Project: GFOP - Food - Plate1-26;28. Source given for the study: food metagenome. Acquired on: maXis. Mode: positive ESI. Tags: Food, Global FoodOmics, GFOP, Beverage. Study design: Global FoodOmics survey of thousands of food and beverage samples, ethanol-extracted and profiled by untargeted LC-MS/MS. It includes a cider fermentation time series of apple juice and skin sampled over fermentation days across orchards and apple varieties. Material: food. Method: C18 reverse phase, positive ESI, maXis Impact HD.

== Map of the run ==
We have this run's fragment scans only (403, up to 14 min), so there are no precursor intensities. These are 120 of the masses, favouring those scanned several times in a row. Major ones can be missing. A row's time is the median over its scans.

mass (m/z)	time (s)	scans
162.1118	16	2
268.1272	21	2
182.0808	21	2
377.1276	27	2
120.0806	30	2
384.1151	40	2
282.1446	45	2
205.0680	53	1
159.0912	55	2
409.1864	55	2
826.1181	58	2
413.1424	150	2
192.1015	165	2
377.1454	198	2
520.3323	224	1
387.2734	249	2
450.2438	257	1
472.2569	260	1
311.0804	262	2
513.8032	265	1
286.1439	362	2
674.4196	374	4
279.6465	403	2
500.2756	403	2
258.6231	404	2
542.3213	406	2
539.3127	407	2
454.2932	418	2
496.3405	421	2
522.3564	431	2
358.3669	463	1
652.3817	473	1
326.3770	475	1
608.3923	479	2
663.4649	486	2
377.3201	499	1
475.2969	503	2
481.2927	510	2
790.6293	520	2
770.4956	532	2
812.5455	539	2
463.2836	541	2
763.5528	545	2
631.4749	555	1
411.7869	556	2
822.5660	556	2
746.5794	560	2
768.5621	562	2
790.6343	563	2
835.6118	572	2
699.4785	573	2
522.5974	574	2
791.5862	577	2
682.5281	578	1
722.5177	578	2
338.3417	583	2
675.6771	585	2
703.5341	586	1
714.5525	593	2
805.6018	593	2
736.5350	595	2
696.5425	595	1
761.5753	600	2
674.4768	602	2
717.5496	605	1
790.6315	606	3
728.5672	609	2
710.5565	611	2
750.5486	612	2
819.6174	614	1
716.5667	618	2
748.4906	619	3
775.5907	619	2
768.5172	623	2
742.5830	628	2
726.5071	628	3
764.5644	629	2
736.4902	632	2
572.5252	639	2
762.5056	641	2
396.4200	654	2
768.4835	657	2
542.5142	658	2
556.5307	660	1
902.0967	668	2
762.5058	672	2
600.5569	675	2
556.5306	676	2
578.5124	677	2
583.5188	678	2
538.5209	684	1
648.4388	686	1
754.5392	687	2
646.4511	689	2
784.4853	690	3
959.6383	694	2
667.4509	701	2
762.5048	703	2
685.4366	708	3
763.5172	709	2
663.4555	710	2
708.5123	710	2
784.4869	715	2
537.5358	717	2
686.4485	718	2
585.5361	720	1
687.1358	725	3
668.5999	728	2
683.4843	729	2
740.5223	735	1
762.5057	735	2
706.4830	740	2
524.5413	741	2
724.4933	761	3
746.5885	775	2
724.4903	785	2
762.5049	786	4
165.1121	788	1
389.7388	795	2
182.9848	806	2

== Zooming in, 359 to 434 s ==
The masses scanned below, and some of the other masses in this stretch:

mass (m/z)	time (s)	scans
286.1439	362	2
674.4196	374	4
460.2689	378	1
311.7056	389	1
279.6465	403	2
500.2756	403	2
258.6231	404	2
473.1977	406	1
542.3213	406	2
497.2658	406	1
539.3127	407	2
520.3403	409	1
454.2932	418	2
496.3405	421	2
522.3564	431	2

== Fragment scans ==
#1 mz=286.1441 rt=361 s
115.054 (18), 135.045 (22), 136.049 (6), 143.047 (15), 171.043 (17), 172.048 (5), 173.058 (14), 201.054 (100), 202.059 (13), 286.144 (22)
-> C17H19NO3, seen as [M+H]+. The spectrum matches Piperine, O=C(C=CC=Cc1ccc2c(c1)OCO2)N1CCCCC1 (MSI level 2).
Peaks: 115.054 C9H7+; 135.045 C8H7O2+; 171.043 C11H7O2+; 201.054 C12H9O3+ (*C(=O)C=CC=Cc1ccc2c(c1)OCO2); 286.144 precursor

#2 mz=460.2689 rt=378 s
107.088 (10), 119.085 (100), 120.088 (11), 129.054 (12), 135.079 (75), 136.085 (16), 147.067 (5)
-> Best ion formula, uncertain: C26H38NO6+. This scan alone may not settle the call.
Peaks: 119.085 C9H11+; 129.054 C6H9O3+

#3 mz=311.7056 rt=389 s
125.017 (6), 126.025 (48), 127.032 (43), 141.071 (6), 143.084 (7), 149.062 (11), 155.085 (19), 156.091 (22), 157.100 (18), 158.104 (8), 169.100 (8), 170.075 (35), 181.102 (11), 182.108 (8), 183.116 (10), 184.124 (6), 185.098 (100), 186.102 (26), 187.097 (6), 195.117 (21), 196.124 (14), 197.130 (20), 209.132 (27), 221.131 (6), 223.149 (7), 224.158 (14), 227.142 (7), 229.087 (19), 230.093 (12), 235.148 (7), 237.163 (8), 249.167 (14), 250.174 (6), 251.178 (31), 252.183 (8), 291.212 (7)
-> Formula: undetermined. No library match.

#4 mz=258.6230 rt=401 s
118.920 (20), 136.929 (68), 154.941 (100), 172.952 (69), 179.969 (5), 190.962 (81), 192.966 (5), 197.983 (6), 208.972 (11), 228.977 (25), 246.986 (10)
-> Likely inorganic or metal-containing ion.

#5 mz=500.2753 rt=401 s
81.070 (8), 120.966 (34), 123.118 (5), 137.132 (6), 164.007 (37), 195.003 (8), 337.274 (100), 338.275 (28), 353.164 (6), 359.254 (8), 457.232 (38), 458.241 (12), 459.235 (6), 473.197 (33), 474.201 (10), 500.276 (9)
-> [M+Na]+ of LPE 18:2, C23H44NO7P.
Peaks: 81.070 C6H9+; 123.118 C9H15+; 137.132 C10H17+; 164.007 C2H8NNaO4P+; 195.003 C3H9NaO6P+; 337.274 C21H37O3+; 359.254 C21H36NaO3+; 457.232 C21H39NaO7P+ loss of C2H5N; 500.276 precursor

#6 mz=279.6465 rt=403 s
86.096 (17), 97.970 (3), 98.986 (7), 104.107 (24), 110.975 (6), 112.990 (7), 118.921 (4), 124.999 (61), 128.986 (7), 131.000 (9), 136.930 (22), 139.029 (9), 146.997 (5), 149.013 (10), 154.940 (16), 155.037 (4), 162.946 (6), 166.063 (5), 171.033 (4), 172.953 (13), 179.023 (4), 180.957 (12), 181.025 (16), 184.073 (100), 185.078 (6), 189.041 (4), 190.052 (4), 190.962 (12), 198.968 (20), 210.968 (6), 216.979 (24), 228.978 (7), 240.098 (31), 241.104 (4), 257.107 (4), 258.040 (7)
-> Formula: undetermined. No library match.

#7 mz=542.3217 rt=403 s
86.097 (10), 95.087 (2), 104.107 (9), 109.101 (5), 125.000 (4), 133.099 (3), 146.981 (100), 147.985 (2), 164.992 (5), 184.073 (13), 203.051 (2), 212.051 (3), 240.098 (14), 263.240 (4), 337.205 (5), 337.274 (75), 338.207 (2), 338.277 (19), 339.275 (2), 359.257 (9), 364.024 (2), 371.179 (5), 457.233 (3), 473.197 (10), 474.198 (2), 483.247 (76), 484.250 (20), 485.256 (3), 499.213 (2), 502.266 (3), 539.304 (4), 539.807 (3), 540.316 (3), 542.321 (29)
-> Ion C26H50NNaO7P+, likely [M+Na]+ of C26H50NO7P; structure open.
Peaks: 86.097 C5H12N+; 104.107 C5H14NO+; 109.101 C8H13+; 146.981 C2H5NaO4P+; 164.992 C2H7NaO5P+; 337.274 C21H37O3+; 483.247 C23H41NaO7P+ loss of C3H9N

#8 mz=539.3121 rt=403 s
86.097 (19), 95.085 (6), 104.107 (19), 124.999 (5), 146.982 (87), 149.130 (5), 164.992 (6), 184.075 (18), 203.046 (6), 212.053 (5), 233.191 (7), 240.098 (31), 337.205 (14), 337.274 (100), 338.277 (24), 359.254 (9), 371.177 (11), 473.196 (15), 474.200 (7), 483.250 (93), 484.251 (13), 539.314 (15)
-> Precursor loses C4H8 to 483.250. Small ions: 104.107 C5H14NO+, 95.085 C7H11+, 86.097 C5H12N+. Possible markers: 104.107 (choline). Formula: undetermined. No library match.

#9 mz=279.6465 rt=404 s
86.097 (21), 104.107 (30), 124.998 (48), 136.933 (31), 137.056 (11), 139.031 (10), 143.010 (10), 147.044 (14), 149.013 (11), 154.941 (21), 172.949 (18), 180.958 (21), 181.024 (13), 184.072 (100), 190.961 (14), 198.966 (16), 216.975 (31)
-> Formula: undetermined. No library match.

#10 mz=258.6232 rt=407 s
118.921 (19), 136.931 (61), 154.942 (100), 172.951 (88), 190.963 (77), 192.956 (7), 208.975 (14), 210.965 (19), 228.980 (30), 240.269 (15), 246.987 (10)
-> Likely inorganic or metal-containing ion.

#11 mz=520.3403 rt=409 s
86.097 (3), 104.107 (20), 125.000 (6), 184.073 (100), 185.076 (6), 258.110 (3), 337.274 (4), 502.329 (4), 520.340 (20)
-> Comes out with scan 7, and the two masses fit one molecule, C26H50NO7P, as [M+Na]+ there and [M+H]+ here. Level 3: LPC 18:2 | C26H50NO7P | [M+H]+.
Peaks: 104.107 C5H14NO+; 125.000 C2H6O4P+; 184.073 C5H15NO4P+; 502.329 C26H49NO6P+ loss of H2O; 520.340 precursor

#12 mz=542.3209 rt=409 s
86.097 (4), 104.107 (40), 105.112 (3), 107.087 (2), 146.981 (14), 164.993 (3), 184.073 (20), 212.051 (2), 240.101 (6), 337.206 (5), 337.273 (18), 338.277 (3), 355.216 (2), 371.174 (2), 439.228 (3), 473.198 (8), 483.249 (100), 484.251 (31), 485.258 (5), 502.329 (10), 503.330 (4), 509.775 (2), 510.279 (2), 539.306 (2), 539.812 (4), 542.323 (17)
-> Elutes with scan 11, and together they fit one molecule, C26H50NO7P, as [M+H]+ there and [M+Na]+ here. So this ion is probably C26H50NNaO7P+.
Peaks: 104.107 C5H14NO+; 146.981 C2H5NaO4P+; 240.101 C15H14NO2+; 483.249 C23H41NaO7P+ loss of C3H9N; 542.323 precursor

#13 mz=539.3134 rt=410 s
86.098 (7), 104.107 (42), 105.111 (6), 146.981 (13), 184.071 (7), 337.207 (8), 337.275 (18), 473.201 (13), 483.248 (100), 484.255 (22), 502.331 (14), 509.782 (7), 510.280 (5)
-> Precursor loses C4H8 to 483.248. Small ions: 104.107 C5H14NO+. Possible markers: 104.107 (choline). Formula: undetermined. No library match.

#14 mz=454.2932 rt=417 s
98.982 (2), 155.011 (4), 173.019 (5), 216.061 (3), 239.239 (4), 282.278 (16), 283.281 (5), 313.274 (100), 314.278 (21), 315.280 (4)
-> [M+H]+ of LPE 16:0, C21H44NO7P (rule-based lipid annotation).
Peaks: 155.011 C3H8O5P+; 282.278 C18H36NO+; 313.274 C19H37O3+

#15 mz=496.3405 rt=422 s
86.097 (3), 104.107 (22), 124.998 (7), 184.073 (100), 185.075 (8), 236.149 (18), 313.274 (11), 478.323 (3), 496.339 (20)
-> lysophosphatidylcholine; LPC 16:0; C24H50NO7P; [M+H]+.
Peaks: 104.107 C5H14NO+; 184.073 C5H15NO4P+; 313.274 C19H37O3+; 496.339 precursor

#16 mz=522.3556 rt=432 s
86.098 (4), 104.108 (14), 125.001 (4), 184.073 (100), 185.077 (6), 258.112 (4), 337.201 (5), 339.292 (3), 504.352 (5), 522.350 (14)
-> LPC 18:1, C26H52NO7P, [M+H]+; lysophosphatidylcholine by its class-specific fragments.
Peaks: 104.108 C5H14NO+; 184.073 C5H15NO4P+; 522.350 precursor

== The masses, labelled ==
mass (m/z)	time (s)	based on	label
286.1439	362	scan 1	putatively Piperine, C17H19NO3 [M+H]+
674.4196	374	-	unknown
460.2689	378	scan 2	tentatively C26H38NO6+
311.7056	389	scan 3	unknown
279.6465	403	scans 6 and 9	unknown
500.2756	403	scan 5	LPE 18:2, C23H44NO7P [M+Na]+
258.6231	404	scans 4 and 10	probably an inorganic or metal-containing ion
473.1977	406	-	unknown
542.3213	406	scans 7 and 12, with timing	probably [M+Na]+ of the molecule that gives 520.3403 (LPC 18:2)
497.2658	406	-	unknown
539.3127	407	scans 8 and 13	unknown
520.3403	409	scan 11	LPC 18:2, C26H50NO7P [M+H]+
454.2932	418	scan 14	LPE 16:0, C21H44NO7P [M+H]+
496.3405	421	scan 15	LPC 16:0, C24H50NO7P [M+H]+
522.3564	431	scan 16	LPC 18:1, C26H52NO7P [M+H]+

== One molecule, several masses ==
- At 409 s, 2 masses probably come from one molecule, LPC 18:2 (C26H50NO7P): 520.3403 [M+H]+ and 542.3213 [M+Na]+.